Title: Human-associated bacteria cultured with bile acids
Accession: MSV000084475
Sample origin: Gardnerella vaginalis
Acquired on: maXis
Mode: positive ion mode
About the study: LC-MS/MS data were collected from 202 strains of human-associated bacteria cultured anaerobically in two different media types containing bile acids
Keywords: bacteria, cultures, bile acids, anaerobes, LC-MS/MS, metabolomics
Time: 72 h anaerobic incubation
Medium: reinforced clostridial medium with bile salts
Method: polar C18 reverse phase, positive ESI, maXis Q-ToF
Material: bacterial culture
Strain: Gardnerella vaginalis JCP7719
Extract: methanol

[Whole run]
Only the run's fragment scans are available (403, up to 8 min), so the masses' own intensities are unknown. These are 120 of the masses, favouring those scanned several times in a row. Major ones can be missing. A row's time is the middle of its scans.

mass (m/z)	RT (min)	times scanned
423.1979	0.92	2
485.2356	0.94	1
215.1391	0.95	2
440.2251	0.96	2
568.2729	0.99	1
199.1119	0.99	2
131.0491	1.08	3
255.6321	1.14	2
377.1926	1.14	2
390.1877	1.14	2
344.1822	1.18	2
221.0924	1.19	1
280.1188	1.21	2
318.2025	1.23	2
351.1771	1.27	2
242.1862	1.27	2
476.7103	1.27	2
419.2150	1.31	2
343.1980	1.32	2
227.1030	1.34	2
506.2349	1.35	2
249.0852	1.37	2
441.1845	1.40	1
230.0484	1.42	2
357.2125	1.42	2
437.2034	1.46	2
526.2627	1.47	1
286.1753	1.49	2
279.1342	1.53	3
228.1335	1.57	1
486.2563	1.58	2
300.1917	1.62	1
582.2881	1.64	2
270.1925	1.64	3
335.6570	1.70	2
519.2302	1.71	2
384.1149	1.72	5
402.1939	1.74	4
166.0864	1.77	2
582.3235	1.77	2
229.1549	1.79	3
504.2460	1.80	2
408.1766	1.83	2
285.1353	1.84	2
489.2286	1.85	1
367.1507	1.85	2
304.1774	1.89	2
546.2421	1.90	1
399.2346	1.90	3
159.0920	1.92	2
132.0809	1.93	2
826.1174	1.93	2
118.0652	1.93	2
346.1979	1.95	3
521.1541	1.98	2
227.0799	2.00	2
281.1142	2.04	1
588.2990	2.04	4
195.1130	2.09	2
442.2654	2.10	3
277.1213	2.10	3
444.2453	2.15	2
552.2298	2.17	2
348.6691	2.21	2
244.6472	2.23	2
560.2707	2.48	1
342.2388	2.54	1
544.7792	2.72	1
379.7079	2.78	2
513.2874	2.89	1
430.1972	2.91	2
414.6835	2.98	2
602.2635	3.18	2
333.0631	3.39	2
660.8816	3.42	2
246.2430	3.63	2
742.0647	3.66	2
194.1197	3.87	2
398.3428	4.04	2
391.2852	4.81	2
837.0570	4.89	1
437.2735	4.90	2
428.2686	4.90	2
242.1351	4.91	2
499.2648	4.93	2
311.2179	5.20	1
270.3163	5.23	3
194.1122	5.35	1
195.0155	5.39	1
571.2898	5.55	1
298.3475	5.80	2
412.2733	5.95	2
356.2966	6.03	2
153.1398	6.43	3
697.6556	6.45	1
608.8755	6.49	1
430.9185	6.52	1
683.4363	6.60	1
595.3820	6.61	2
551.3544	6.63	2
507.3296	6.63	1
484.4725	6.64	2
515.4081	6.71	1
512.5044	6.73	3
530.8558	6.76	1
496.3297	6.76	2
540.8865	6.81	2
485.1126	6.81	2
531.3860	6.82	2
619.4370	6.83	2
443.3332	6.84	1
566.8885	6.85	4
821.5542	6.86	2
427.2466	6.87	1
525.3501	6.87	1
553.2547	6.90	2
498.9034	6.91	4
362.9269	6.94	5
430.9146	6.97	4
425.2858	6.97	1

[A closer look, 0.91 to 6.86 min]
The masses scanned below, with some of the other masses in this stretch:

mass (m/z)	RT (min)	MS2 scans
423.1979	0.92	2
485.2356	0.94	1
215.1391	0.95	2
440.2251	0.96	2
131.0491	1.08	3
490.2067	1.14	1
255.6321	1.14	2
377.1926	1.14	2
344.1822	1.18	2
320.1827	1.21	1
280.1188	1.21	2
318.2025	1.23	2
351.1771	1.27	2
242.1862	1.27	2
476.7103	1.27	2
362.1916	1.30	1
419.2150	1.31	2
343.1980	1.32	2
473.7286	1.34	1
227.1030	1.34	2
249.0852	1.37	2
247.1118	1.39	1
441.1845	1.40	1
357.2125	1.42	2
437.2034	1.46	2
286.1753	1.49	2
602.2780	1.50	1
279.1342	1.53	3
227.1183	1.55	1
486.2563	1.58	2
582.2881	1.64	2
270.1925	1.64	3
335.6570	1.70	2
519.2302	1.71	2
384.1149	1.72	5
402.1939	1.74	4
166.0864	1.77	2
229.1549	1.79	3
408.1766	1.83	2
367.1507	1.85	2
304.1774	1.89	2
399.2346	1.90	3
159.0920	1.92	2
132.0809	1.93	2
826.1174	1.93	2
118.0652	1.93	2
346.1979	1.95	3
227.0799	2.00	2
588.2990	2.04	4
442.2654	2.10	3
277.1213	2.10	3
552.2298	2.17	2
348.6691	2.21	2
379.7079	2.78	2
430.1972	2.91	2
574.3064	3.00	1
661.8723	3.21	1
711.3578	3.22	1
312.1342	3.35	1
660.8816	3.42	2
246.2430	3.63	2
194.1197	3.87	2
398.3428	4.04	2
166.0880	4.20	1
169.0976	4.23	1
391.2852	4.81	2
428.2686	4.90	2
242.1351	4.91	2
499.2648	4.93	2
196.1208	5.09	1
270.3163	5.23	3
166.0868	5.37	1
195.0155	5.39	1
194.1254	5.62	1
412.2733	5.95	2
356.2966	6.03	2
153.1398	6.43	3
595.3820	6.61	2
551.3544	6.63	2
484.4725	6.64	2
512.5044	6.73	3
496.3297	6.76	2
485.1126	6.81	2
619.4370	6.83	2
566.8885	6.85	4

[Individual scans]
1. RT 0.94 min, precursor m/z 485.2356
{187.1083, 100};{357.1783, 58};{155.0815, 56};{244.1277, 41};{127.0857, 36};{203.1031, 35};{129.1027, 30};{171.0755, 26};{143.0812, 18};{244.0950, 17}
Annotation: Best ion formula, uncertain: C20H33N6O8+. This scan alone may not settle the call.
Peak assignments:
- 127.0857: C6H11N2O+
- 129.1027: C6H13N2O+
- 143.0812: C6H11N2O2+
- 155.0815: C7H11N2O2+
- 187.1083: C8H15N2O3+

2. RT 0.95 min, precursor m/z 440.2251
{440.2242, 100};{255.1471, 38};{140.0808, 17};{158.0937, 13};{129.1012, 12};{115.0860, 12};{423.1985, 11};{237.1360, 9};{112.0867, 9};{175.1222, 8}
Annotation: C18H30N7O6+; most likely C18H29N7O6 as [M+H]+. No structure assigned. Likely class: Polypeptides.
Ranked candidates for C18H29N7O6 [M+H]+:
- N=C(N)NCCCC(NC(=O)C1CCCN1C(=O)CNC(=O)C1CCC(=O)N1)C(=O)O (in silico) 0.16
- something else 0.84
Peak assignments:
- 112.0867: C5H10N3+
- 115.0860: C5H11N2O+
- 175.1222: C11H15N2+
- 237.1360: C13H19NO3+•
- 423.1985: C18H27N6O6+ loss of NH3
- 440.2242: C18H30N7O6+ (precursor)

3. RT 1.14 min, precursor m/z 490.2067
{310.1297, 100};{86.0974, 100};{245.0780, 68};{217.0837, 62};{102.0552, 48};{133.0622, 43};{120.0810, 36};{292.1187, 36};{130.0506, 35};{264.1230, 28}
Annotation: Low-mass fragments fit 130.0506 C5H8NO3+, 120.0810 C8H10N+, 102.0552 C4H8NO2+, 86.0974 C5H12N+.

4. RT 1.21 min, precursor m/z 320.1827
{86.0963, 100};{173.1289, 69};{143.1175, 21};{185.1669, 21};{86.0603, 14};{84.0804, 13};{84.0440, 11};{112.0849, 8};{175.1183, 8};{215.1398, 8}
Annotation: C13H26N3O6+; most likely C13H25N3O6 as [M+H]+. No structure assigned.
Peak assignments:
- 84.0440: C4H6NO+
- 84.0804: C5H10N+
- 86.0603: C4H8NO+
- 86.0963: C5H12N+
- 143.1175: C7H15N2O+
- 173.1289: C8H17N2O2+
- 215.1398: C10H19N2O3+

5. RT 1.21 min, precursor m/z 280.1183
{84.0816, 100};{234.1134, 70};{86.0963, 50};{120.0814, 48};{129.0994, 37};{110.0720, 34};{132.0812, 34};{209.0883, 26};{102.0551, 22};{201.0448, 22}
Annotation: C14H18NO5+; most likely C14H17NO5 as [M+H]+. No structure assigned.

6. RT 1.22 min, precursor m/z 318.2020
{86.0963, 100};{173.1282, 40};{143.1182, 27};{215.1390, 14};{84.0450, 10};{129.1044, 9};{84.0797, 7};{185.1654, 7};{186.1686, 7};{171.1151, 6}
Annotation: C14H28N3O5+; most likely C14H27N3O5 as [M+H]+. No structure assigned.
Ranked candidates for C14H27N3O5 [M+H]+:
- Val-Leu-Ser, CC(C)CC(NC(=O)C(N)C(C)C)C(=O)NC(CO)C(=O)O 0.07
- Leu-Ser-Val, CC(C)CC(N)C(=O)NC(CO)C(=O)NC(C(=O)O)C(C)C 0.04
- Ser-Leu-Val, CC(C)CC(NC(=O)C(N)CO)C(=O)NC(C(=O)O)C(C)C 0.04
- Val-Ile-Ser, CCC(C)C(NC(=O)C(N)C(C)C)C(=O)NC(CO)C(=O)O 0.03
- something else 0.82
Peak assignments:
- 84.0450: C4H6NO+
- 86.0963: C5H12N+
- 143.1182: C7H15N2O+
- 173.1282: C8H17N2O2+
- 185.1654: C10H21N2O+
- 215.1390: C10H19N2O3+

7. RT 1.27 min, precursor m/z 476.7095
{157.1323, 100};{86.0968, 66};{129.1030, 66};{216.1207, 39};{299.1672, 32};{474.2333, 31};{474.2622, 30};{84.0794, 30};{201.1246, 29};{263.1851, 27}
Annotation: Low-mass fragments fit 129.1030 C6H13N2O+, 86.0968 C5H12N+.

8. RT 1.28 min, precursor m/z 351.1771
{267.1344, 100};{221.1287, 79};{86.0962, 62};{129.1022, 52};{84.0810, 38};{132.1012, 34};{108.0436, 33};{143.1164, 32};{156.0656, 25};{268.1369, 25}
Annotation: C14H27N2O8+; most likely C14H26N2O8 as [M+H]+. No structure assigned. Likely class: Carboxylic acids and derivatives. This scan alone may not settle the call.
Peak assignments:
- 84.0810: C5H10N+
- 86.0962: C5H12N+
- 108.0436: C6H6NO+
- 129.1022: C6H13N2O+
- 132.1012: C6H14NO2+
- 156.0656: C7H10NO3+
- 221.1287: C12H17N2O2+
- 267.1344: C13H19N2O4+

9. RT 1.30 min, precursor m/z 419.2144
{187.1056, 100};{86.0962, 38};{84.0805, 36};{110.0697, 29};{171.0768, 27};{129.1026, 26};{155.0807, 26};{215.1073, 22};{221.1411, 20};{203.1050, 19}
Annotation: Low-mass fragments fit 129.1026 C6H13N2O+, 86.0962 C5H12N+, 84.0805 C5H10N+.

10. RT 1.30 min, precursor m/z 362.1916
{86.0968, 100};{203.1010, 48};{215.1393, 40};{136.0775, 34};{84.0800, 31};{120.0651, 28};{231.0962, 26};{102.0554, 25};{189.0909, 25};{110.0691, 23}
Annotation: Best ion formula, uncertain: C15H28N3O7+. Another ion of the same compound would help confirm this.
Peak assignments:
- 84.0800: C5H10N+
- 86.0968: C5H12N+
- 102.0554: C4H8NO2+
- 120.0651: C4H10NO3+
- 189.0909: C12H13O2+
- 215.1393: C10H19N2O3+
- 231.0962: C9H15N2O5+

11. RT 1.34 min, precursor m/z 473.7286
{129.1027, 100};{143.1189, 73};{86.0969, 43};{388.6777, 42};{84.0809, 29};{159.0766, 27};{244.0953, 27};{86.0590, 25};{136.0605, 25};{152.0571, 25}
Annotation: Low-mass fragments fit 129.1027 C6H13N2O+, 86.0969 C5H12N+, 84.0809 C5H10N+.

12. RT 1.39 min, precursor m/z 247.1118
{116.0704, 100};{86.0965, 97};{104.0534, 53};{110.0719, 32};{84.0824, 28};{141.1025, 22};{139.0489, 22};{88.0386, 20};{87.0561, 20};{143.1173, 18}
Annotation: Best ion formula, uncertain: C10H19N2O3S+. This scan alone may not settle the call.
Ranked candidates for C10H18N2O3S [M+H]+:
- Methionylproline, CSCCC(N)C(=O)N1CCCC1C(=O)O 0.25
- something else 0.75
Peak assignments:
- 86.0965: C5H12N+
- 87.0561: C3H7N2O+
- 88.0386: C3H6NO2+
- 104.0534: C4H10NS+
- 116.0704: C5H10NO2+
- 141.1025: C7H13N2O+
- 143.1173: C7H15N2O+

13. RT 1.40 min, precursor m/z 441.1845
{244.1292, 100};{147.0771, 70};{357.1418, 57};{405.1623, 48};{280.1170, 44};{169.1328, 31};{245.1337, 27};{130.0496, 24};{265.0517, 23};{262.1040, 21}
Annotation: Best ion formula, uncertain: C20H29N2O9+. This scan alone may not settle the call.
Peak assignments:
- 130.0496: C5H8NO3+
- 147.0771: C5H11N2O3+
- 169.1328: C9H17N2O+
- 280.1170: C14H18NO5+
- 357.1418: C16H23NO8+•

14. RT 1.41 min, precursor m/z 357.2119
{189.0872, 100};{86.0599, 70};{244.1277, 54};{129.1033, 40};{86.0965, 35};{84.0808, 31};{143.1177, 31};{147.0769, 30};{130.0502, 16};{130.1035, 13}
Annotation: C16H29N4O5+; most likely C16H28N4O5 as [M+H]+. No structure assigned. This scan alone may not settle the call.
Ranked candidates for C16H28N4O5 [M+H]+:
- Ile-Pro-Gln, CCC(C)C(N)C(=O)N1CCCC1C(=O)NC(CCC(N)=O)C(=O)O 0.28
- Leu-Pro-Gln, CC(C)CC(N)C(=O)N1CCCC1C(=O)NC(CCC(N)=O)C(=O)O 0.14
- something else 0.58
Peak assignments:
- 84.0808: C5H10N+
- 86.0599: C4H8NO+
- 86.0965: C5H12N+
- 130.0502: C5H8NO3+
- 143.1177: C7H15N2O+
- 147.0769: C5H11N2O3+
- 189.0872: C7H13N2O4+
- 244.1277: C10H18N3O4+

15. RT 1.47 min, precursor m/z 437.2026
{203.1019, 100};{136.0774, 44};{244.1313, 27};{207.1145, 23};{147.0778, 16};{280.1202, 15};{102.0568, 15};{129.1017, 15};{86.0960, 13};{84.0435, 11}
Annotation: Best ion formula, uncertain: C20H29N4O7+. This scan alone may not settle the call.
Peak assignments:
- 84.0435: C4H6NO+
- 86.0960: C5H12N+
- 129.1017: C6H13N2O+
- 203.1019: C8H15N2O4+
- 280.1202: C17H16N2O2+•

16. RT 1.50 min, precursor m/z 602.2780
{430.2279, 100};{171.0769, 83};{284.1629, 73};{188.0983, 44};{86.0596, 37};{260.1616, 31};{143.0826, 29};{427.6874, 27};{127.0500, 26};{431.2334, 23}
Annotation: C24H40N7O11+; most likely C24H39N7O11 as [M+H]+. No structure assigned. This scan alone may not settle the call.
Peak assignments:
- 86.0596: C4H8NO+
- 127.0500: C5H7N2O2+
- 171.0769: C7H11N2O3+

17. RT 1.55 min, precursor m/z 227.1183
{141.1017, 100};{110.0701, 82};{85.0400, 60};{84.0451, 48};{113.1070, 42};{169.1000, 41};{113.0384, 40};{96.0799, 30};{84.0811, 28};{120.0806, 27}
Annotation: Best ion formula, uncertain: C14H15N2O+.

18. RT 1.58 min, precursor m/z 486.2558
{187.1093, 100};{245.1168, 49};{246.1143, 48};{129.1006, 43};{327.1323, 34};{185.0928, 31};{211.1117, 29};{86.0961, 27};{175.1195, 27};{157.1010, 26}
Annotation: Best ion formula, uncertain: C21H36N5O8+. This scan alone may not settle the call.
Peak assignments:
- 86.0961: C5H12N+
- 157.1010: C12H13+
- 175.1195: C6H15N4O2+
- 185.0928: C8H13N2O3+
- 187.1093: C11H13N3+•
- 211.1117: C15H15O+
- 245.1168: C15H17O3+
- 246.1143: C17H14N2+•
- 327.1323: C18H19N2O4+

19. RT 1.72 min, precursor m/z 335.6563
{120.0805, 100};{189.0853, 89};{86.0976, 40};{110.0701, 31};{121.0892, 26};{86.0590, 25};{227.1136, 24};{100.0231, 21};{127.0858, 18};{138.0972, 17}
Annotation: Low-mass fragments fit 120.0805 C8H10N+.

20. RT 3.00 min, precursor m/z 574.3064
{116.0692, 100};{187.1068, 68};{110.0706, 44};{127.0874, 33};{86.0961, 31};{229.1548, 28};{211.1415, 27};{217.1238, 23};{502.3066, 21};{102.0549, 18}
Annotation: Low-mass fragments fit 127.0874 C6H11N2O+, 110.0706 C5H8N3+, 102.0549 C4H8NO2+, 86.0961 C5H12N+.

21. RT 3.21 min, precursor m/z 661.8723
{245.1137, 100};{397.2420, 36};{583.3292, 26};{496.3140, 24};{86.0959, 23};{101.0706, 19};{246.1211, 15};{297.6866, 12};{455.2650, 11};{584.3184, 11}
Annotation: Low-mass fragments fit 101.0706 C4H9N2O+, 86.0959 C5H12N+.

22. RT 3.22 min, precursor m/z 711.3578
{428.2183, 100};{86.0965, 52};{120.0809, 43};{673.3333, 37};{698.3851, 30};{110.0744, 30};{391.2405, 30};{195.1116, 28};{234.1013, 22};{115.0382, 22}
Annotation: Low-mass fragments fit 120.0809 C8H10N+, 115.0382 C5H7O3+, 86.0965 C5H12N+.

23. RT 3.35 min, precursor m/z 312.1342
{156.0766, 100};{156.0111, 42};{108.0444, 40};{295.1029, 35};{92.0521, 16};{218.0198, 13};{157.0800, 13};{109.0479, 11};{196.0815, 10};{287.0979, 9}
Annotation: C17H18N3O3+; most likely C17H17N3O3 as [M+H]+. No structure assigned.

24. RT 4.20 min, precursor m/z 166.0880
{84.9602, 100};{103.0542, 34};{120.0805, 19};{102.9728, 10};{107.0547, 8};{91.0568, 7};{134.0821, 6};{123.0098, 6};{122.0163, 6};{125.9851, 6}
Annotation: Low-mass fragments fit 103.0542 C8H7+.

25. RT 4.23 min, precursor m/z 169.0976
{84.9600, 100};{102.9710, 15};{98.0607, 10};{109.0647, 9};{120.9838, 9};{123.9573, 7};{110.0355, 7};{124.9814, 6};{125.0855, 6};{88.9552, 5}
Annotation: Best ion formula, uncertain: C8H13N2O2+. This scan alone may not settle the call. Some main peaks are unassigned, so the spectrum may be mixed.

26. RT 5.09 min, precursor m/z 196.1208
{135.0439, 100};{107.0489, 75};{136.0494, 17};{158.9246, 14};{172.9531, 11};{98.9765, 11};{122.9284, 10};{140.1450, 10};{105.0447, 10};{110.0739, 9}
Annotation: Low-mass fragments fit 105.0447 C6H5N2+.

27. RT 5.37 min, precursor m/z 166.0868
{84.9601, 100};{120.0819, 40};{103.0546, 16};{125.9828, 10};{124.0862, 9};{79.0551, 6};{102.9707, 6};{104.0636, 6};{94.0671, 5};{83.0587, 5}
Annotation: Composition C9H12NO2+; not identified further. Some main peaks are unassigned, so the spectrum may be mixed.

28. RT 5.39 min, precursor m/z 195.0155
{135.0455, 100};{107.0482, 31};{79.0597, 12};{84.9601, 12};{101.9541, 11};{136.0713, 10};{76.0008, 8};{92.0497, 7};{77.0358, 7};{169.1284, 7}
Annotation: No confident match or formula.

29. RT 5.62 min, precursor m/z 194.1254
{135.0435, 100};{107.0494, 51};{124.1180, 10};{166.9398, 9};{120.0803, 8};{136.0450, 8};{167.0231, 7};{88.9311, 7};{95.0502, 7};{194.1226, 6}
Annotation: No confident match or formula.

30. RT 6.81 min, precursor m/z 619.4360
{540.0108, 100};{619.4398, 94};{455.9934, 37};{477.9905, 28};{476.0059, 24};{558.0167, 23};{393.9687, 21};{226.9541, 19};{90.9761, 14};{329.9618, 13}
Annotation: Unknown.

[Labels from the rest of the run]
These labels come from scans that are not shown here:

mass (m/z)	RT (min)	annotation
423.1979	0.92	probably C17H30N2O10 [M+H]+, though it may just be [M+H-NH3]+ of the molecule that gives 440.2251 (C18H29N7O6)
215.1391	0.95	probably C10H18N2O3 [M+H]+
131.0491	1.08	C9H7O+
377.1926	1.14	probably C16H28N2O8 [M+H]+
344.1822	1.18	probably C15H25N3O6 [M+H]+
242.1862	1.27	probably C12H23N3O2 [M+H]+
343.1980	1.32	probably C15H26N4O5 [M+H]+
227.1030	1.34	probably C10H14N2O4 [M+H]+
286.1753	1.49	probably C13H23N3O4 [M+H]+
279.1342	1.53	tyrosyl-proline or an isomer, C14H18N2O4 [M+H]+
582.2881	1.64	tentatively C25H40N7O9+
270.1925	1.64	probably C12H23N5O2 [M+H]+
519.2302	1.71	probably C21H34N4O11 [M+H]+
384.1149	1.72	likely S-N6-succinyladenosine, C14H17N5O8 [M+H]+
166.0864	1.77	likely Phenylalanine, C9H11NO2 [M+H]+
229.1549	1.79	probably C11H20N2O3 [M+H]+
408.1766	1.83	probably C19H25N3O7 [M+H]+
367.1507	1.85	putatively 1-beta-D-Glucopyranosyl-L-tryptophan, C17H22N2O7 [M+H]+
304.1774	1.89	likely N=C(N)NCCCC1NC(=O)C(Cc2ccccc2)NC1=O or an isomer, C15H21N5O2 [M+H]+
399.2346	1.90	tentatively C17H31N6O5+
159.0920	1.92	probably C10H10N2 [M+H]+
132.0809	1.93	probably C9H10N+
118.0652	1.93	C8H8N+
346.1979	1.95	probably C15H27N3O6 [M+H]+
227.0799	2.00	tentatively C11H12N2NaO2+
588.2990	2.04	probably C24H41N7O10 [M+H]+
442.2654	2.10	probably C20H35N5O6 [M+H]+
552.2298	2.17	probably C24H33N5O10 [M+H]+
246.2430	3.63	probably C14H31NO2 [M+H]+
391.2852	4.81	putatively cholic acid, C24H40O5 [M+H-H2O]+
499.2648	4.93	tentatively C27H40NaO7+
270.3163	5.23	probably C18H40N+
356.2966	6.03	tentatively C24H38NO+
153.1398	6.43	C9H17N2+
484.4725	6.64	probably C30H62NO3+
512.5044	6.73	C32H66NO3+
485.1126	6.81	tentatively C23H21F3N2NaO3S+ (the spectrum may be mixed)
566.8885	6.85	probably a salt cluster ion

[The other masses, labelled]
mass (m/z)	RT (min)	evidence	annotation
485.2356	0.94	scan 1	tentatively C20H33N6O8+
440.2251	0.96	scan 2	probably C18H29N7O6 [M+H]+
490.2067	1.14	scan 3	unlabelled
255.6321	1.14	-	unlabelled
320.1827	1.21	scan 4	probably C13H25N3O6 [M+H]+
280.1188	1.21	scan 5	probably C14H17NO5 [M+H]+
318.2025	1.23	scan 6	probably C14H27N3O5 [M+H]+
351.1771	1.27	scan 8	probably C14H26N2O8 [M+H]+
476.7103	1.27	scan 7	unlabelled
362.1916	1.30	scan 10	tentatively C15H28N3O7+
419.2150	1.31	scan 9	unlabelled
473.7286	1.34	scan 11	unlabelled
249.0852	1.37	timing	probably [M+Na]+ of the molecule that gives 227.1030 (C10H14N2O4)
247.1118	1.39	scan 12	tentatively C10H19N2O3S+
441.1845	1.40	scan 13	tentatively C20H29N2O9+
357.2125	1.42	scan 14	probably C16H28N4O5 [M+H]+
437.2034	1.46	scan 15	tentatively C20H29N4O7+
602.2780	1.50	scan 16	probably C24H39N7O11 [M+H]+
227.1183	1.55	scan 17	tentatively C14H15N2O+
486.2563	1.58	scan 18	tentatively C21H36N5O8+
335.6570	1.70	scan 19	unlabelled
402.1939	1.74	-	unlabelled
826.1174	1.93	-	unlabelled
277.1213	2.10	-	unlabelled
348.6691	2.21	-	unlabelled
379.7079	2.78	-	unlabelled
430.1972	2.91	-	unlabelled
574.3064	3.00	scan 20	unlabelled
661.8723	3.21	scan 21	unlabelled
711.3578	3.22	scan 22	unlabelled
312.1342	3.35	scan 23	probably C17H17N3O3 [M+H]+
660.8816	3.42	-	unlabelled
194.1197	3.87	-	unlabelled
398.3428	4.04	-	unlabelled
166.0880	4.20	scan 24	unlabelled
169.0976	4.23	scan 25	tentatively C8H13N2O2+ (the spectrum may be mixed)
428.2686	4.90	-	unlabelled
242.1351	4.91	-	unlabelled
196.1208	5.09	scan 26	unlabelled
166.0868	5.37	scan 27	probably C9H12NO2+ (the spectrum may be mixed)
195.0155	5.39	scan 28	unlabelled
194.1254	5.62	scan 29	unlabelled
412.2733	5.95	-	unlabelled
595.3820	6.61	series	probably an ethoxylated polymer, in a series with steps of C2H4O
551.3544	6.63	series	probably an ethoxylated polymer, in a series with steps of C2H4O
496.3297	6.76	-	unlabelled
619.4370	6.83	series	probably an ethoxylated polymer, in a series with steps of C2H4O

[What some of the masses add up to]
- At 1.34 min, 2 masses probably come from one molecule, C10H14N2O4: 227.1030 [M+H]+ and 249.0852 [M+Na]+.